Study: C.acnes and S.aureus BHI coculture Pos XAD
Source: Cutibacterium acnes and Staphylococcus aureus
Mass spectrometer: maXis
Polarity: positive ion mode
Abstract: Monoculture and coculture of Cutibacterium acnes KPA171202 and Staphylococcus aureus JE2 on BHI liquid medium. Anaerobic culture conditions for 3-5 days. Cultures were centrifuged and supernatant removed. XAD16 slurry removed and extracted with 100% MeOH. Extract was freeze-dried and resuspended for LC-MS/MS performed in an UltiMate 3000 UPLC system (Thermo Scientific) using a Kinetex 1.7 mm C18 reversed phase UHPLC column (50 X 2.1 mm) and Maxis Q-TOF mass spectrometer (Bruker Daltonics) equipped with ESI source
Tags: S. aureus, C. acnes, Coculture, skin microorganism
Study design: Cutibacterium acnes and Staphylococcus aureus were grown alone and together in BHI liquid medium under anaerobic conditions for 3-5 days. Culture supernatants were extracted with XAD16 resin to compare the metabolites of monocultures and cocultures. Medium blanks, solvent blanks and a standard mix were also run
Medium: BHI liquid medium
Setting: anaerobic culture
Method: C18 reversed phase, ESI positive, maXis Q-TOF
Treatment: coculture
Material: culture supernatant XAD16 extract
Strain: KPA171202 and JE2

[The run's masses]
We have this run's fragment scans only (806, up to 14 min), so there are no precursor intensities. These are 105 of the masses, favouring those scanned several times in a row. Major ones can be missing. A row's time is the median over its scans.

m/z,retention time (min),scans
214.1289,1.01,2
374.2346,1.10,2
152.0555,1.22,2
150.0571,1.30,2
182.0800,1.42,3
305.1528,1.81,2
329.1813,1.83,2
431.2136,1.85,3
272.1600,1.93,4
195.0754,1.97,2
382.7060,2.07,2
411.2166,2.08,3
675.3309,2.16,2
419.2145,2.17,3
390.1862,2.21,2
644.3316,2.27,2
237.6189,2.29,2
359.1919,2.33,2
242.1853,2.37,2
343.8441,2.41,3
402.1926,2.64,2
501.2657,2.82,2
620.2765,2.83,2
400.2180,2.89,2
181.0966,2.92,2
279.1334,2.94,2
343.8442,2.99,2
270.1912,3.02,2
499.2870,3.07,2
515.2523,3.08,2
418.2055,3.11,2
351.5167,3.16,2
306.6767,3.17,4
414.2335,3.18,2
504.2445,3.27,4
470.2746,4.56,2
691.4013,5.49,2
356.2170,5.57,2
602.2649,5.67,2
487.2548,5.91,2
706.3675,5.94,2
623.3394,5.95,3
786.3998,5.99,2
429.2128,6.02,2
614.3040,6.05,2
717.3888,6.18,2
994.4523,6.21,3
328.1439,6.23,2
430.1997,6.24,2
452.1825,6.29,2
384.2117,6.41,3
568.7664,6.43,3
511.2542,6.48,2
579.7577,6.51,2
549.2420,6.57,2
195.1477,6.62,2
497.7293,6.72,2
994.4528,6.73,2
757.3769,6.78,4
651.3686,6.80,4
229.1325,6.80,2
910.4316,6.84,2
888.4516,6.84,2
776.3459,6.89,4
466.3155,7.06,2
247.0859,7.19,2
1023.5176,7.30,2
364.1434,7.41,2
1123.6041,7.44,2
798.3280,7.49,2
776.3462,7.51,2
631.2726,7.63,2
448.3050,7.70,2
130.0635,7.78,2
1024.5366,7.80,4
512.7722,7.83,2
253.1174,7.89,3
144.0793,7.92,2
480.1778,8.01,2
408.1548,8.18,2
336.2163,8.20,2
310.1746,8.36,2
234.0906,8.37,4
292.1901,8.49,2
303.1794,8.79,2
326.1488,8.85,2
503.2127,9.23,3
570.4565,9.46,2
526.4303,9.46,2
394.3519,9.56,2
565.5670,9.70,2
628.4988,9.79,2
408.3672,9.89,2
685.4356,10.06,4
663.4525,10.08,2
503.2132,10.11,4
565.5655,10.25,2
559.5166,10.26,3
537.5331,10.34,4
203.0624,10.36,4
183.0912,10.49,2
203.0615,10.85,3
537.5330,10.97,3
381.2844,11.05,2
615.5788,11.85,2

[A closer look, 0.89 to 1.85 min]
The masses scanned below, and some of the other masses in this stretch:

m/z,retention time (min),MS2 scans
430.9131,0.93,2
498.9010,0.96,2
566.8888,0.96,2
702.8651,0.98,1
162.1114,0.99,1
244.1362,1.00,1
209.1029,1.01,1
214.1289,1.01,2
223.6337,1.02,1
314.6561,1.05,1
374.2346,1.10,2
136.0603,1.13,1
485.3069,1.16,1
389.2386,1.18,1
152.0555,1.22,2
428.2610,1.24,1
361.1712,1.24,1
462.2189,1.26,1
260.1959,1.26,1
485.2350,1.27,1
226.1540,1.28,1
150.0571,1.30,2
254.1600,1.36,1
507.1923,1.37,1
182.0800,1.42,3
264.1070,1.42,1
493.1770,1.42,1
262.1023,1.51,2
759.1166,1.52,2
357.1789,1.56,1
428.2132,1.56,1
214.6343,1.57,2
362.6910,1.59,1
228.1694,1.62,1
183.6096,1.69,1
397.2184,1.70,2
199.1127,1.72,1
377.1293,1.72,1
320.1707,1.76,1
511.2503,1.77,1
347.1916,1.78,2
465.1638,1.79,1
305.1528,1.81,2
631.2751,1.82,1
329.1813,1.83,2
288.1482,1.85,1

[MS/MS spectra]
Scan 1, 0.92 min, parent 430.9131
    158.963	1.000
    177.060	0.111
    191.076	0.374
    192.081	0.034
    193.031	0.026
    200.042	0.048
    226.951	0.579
Likely salt cluster ion.

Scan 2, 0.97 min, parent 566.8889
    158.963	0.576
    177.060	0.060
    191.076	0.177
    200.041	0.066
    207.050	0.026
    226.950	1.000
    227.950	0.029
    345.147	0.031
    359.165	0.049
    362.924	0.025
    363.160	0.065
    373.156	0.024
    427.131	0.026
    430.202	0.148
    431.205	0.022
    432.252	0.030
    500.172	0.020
Likely salt cluster ion. A better scan would help confirm this.

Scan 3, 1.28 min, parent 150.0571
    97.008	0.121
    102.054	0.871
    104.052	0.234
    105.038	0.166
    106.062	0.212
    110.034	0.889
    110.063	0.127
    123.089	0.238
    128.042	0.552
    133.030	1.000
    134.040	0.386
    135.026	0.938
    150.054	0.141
[M+H]+ of C5H11NO2S, probably Methionine, CSCCC(N)C(=O)O. Much of the strong signal is not assigned to this ion.

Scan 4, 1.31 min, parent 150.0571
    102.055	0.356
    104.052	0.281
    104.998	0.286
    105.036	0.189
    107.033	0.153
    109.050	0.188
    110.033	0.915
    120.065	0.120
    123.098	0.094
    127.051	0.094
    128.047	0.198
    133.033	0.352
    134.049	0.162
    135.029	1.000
Precursor loses C2H7N to 104.998, CH2O2 to 104.052. Low-mass fragments fit 102.055 C4H8NO2+. Formula: undetermined. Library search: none.

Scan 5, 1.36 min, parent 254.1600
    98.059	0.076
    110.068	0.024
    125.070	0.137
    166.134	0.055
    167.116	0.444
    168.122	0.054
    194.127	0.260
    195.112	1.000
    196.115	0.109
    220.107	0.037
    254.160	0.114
[M+H]+ of C11H19N5O2; a weak lead is Verpacamide A, NC(N)=NCCCC1NC(=O)C2CCCN2C1=O or something close to it. Class: Carboxylic acids and derivatives.
Peak formulas, by exact mass: 98.059 C5H8NO+ (loss of C6H12N4O); 125.070 C6H9N2O+ (loss of C5H11N3O); 167.116 C9H15N2O+ (loss of C2H5N3O); 194.127 C10H16N3O+ (loss of CH4N2O); 195.112 C10H15N2O2+ (loss of CH5N3); 254.160 C11H20N5O2+ (precursor)

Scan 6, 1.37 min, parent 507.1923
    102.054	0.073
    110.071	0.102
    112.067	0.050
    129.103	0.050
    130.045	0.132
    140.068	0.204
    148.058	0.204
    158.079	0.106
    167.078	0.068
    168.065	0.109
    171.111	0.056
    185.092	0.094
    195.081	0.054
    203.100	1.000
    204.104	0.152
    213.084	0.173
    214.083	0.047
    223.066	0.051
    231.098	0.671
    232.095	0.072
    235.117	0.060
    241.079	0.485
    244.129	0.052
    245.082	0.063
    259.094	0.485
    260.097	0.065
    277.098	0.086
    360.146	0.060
Ion C19H31N4O12+, likely [M+H]+ of C19H30N4O12; structure open.
Structure candidates for C19H30N4O12 [M+H]+, most likely first: CC(O)C(N)C(=O)NC(CCC(=O)O)C(=O)NC(CCC(=O)O)C(=O)NC(CCC(=O)O)C(=O)O (in silico), p=13%; none of these, p=87%
Peak formulas, by exact mass: 102.054 C4H8NO2+; 110.071 C5H8N3+; 140.068 C5H8N4O+•; 148.058 C5H10NO4+; 158.079 C7H12NO3+; 168.065 C8H10NO3+; 171.111 C8H15N2O2+; 203.100 C8H15N2O4+; 213.084 C9H13N2O4+; 223.066 C5H11N4O6+; 231.098 C12H13N3O2+•; 232.095 C13H14NO3+; 241.079 C10H13N2O5+; 360.146 C12H26NO11+ (loss of C7H5N3O)

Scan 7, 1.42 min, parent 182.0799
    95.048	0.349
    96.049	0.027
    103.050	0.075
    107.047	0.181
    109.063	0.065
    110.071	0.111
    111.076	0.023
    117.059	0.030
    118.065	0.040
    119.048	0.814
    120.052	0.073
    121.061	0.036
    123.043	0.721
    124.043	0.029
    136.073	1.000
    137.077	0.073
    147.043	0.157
The ion is C9H12NO3+. Class: Carboxylic acids and derivatives.
Peak formulas, by exact mass: 95.048 C6H7O+ (loss of C3H5NO2); 107.047 C7H7O+ (loss of C2H5NO2); 109.063 C7H9O+ (loss of C2H3NO2); 119.048 C8H7O+ (loss of CH5NO2); 123.043 C7H7O2+ (loss of C2H5NO); 147.043 C9H7O2+ (loss of H2O + NH3)

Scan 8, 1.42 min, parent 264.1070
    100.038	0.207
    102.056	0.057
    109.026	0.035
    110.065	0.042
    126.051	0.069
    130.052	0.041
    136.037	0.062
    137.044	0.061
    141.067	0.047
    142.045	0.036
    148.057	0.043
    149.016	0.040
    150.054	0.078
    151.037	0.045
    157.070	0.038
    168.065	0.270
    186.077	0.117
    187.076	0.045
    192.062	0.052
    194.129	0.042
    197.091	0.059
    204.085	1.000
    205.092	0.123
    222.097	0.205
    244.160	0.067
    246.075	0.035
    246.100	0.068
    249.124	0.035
Best ion formula, uncertain: C10H18NO7+. A better scan would help confirm this.
Peak formulas, by exact mass: 100.038 C4H6NO2+ (loss of C6H12O5); 136.037 C7H6NO2+; 137.044 C4H9O5+ (loss of C6H9NO2); 150.054 C8H8NO2+; 151.037 C8H7O3+; 204.085 C8H14NO5+ (loss of C2H4O2)

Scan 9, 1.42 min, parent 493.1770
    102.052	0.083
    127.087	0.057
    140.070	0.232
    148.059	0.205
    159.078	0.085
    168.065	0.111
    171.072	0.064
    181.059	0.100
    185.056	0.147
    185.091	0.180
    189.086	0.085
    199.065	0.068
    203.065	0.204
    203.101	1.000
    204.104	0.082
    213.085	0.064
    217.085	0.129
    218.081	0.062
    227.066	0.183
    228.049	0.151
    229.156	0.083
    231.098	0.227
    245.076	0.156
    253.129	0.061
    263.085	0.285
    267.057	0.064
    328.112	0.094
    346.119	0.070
Ion C18H29N4O12+, likely [M+H]+ of C18H28N4O12; structure open.
Structure candidates for C18H28N4O12 [M+H]+, most likely first: CC(O)C(N)C(=O)NC(CCC(=O)O)C(=O)NC(CC(=O)O)C(=O)NC(CCC(=O)O)C(=O)O (in silico), p=12%; none of these, p=88%
Peak formulas, by exact mass: 140.070 C7H10NO2+; 148.059 C5H10NO4+; 168.065 C8H10NO3+; 181.059 C8H9N2O3+; 185.056 C10H7N3O+•; 185.091 C8H13N2O3+; 189.086 C7H13N2O4+; 203.065 C7H11N2O5+; 203.101 C8H15N2O4+; 213.085 C9H13N2O4+; 217.085 C13H13O3+; 227.066 C12H9N3O2+•; 228.049 C9H10NO6+; 229.156 C16H21O+; 245.076 C12H11N3O3+•; 263.085 C9H15N2O7+; 328.112 C13H18N3O7+ (loss of C5H11NO5)

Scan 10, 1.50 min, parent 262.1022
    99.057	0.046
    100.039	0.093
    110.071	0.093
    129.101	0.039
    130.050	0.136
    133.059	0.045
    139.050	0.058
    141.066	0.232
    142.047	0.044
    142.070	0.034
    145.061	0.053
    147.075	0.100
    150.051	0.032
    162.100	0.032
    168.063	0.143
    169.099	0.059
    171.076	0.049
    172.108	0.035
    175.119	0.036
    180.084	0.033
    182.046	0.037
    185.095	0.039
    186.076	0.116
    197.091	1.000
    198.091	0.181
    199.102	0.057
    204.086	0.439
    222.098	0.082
Low-mass fragments fit 147.075 C5H11N2O3+, 130.050 C5H8NO3+, 100.039 C4H6NO2+. Formula: undetermined. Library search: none.

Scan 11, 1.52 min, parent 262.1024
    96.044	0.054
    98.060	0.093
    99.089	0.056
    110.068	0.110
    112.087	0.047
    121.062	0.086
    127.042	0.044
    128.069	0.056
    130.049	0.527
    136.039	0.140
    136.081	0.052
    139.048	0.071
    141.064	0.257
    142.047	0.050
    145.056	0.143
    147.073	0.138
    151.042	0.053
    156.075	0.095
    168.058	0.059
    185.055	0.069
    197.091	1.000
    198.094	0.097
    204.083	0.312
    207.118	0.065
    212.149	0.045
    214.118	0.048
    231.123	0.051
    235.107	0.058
Best ion formula, uncertain: C9H16N3O6+. A better scan would help confirm this.

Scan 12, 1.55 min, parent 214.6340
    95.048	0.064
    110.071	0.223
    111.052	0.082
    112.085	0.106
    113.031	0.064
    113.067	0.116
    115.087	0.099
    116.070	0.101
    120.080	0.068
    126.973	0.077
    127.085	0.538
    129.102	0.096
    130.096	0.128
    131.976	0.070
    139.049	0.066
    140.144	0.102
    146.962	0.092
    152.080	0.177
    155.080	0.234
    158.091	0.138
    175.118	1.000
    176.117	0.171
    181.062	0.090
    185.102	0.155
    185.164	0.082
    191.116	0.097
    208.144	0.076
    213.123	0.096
Formula: undetermined. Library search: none.

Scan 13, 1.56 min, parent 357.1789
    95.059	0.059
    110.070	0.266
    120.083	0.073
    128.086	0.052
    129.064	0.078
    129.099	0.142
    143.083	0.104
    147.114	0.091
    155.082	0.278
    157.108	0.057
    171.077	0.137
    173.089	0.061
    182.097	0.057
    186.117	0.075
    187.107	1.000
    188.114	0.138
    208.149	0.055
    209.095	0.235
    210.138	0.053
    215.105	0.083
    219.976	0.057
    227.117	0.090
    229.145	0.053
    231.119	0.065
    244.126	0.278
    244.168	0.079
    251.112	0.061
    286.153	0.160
Low-mass fragments fit 129.064 C5H9N2O2+, 110.070 C5H8N3+, 95.059 C5H7N2+. Formula: undetermined. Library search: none.

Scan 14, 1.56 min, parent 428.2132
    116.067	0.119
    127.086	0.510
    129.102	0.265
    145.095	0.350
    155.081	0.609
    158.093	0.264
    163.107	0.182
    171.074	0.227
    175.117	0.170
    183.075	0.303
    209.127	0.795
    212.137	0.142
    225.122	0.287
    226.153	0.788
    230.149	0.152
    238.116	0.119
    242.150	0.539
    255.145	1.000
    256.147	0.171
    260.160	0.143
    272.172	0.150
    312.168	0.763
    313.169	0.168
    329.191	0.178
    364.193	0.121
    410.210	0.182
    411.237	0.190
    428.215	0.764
Precursor loses CH2O2 + H2O to 364.193. Low-mass fragments fit 171.074 C7H11N2O3+, 145.095 C6H13N2O2+, 127.086 C6H11N2O+. Formula: undetermined. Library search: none.

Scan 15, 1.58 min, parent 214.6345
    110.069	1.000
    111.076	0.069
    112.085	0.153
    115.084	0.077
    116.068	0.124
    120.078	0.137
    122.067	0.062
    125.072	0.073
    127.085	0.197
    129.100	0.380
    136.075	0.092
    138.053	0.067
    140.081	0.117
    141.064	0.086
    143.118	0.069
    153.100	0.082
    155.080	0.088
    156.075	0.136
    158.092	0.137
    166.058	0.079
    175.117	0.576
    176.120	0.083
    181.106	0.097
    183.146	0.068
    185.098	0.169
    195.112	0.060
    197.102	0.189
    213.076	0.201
Formula: undetermined. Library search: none.

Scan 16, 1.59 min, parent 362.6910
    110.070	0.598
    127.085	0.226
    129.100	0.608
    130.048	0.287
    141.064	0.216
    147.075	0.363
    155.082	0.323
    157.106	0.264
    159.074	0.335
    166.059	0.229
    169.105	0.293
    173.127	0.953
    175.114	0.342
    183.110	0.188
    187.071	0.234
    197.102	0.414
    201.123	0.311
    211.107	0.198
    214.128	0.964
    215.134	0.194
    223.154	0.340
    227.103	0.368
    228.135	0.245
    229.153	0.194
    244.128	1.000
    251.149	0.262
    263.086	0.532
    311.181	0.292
Low-mass fragments fit 159.074 C6H11N2O3+, 147.075 C5H11N2O3+, 141.064 C6H9N2O2+, 130.048 C5H8NO3+, 110.070 C5H8N3+. Formula: undetermined. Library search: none.

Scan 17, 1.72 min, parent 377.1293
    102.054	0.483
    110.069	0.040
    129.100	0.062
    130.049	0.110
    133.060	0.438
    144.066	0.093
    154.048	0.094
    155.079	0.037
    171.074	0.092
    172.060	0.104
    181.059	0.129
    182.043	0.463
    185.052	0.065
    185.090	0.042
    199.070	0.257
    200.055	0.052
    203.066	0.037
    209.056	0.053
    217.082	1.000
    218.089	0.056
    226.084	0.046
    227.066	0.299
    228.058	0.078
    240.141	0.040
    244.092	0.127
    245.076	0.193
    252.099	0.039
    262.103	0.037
[M+H]+ of C13H20N4O9; a weak lead is Asp-Glu-Asn, NC(=O)CC(NC(=O)C(CCC(=O)O)NC(=O)C(N)CC(=O)O)C(=O)O or something close to it.
Peak formulas, by exact mass: 102.054 C4H8NO2+; 110.069 C5H8N3+; 129.100 C6H13N2O+; 130.049 C5H8NO3+; 133.060 C4H9N2O3+; 154.048 C7H8NO3+; 181.059 C8H9N2O3+ (loss of C5H12N2O6); 182.043 C8H8NO4+ (loss of C5H13N3O5); 185.090 C8H13N2O3+ (loss of C5H8N2O6); 199.070 C8H11N2O4+ (loss of C5H10N2O5); 217.082 C11H11N3O2+•; 227.066 C12H9N3O2+•; 244.092 C9H14N3O5+ (loss of C4H7NO4); 245.076 C12H11N3O3+•

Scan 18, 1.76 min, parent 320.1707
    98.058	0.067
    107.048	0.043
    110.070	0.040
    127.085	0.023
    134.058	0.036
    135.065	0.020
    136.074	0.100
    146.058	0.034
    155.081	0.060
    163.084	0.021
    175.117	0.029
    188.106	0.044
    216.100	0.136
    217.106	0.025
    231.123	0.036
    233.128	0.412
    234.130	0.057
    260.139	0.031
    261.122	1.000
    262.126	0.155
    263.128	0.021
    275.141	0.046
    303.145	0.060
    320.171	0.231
[M+H]+ of C15H21N5O3; a weak lead is N=C(N)NCCCC1NC(=O)C(Cc2ccc(O)cc2)NC1=O or something close to it.
Peak formulas, by exact mass: 98.058 C5H8NO+; 107.048 C7H7O+; 136.074 C8H10NO+ (loss of C7H12N4O2); 155.081 C7H11N2O2+ (loss of C8H11N3O); 188.106 C12H14NO+ (loss of C3H8N4O2); 216.100 C13H14NO2+ (loss of C2H8N4O); 233.128 C13H17N2O2+ (loss of C2H5N3O); 261.122 C14H17N2O3+ (loss of CH5N3); 320.171 C15H22N5O3+ (precursor)

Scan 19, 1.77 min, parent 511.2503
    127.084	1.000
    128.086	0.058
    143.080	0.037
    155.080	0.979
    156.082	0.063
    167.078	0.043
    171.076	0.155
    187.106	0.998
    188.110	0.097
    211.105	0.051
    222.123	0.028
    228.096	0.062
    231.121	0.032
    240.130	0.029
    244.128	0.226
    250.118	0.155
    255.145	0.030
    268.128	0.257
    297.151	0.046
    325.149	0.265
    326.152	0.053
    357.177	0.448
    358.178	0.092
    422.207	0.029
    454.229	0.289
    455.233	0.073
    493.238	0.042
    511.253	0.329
[M+H]+ of C22H34N6O8; a weak lead is CC(NC(=O)C1CCCN1C(=O)CNC(=O)C1CC(O)CN1C(=O)C1CCCN1C(=O)CN)C(=O)O or something close to it.
Peak formulas, by exact mass: 155.080 C7H11N2O2+; 171.076 C7H11N2O3+; 187.106 C8H15N2O3+; 211.105 C10H15N2O3+; 228.096 C9H14N3O4+; 244.128 C10H18N3O4+; 357.177 C20H25N2O4+ (loss of C2H10N4O4); 493.238 C22H33N6O7+ (loss of H2O)

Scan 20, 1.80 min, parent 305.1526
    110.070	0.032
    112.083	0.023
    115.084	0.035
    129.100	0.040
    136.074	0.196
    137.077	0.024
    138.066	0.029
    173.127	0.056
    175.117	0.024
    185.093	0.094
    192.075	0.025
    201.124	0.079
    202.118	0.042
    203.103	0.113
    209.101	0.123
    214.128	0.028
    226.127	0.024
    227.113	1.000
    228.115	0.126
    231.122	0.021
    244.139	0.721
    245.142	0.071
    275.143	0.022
Candidate ion formulas, none certain: C13H25N2O4S+, score 0.09. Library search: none.

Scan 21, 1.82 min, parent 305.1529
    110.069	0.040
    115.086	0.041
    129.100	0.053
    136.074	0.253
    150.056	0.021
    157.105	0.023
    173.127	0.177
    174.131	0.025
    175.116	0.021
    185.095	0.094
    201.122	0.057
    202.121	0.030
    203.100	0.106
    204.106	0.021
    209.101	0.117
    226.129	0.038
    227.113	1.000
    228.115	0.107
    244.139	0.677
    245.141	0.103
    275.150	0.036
Candidate ion formulas, none certain: C13H25N2O4S+, score 0.16. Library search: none.

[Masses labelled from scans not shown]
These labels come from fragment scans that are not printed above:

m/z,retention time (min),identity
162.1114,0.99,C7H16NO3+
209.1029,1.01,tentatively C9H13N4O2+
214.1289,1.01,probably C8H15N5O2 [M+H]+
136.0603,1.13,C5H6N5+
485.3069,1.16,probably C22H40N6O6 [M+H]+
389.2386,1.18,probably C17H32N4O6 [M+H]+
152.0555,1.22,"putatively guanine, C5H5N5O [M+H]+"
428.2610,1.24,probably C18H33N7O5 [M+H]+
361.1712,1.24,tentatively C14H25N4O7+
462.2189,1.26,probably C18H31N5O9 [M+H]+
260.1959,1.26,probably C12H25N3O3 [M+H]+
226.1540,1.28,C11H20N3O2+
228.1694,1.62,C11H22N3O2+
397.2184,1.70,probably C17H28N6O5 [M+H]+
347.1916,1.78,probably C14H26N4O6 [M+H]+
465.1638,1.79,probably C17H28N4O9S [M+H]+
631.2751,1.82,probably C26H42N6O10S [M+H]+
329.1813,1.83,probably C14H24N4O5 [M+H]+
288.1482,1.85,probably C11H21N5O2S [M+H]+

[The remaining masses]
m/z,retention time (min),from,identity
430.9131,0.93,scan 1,probably a salt cluster ion
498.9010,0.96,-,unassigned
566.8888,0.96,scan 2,probably a salt cluster ion
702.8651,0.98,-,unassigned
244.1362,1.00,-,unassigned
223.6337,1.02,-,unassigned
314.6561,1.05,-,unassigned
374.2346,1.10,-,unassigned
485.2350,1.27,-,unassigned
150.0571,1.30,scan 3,"likely Methionine, C5H11NO2S [M+H]+ (the spectrum may be mixed)"
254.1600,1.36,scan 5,"tentatively Verpacamide A or an isomer, C11H19N5O2 [M+H]+"
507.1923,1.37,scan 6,probably C19H30N4O12 [M+H]+
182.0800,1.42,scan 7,C9H12NO3+
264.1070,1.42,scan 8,tentatively C10H18NO7+
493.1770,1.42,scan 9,probably C18H28N4O12 [M+H]+
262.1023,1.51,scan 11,tentatively C9H16N3O6+
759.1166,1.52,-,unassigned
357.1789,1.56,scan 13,unassigned
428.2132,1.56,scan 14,unassigned
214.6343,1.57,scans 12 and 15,unassigned
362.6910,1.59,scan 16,unassigned
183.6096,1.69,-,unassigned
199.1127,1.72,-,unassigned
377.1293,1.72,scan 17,"tentatively Asp-Glu-Asn or an isomer, C13H20N4O9 [M+H]+"
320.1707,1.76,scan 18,"tentatively N=C(N)NCCCC1NC(=O)C(Cc2ccc(O)cc2)NC1=O or an isomer, C15H21N5O3 [M+H]+"
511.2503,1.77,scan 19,"tentatively CC(NC(=O)C1CCCN1C(=O)CNC(=O)C1CC(O)CN1C(=O)C1CCCN1C(=O)CN)C(=O)O or an isomer, C22H34N6O8 [M+H]+"
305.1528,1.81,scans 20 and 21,unassigned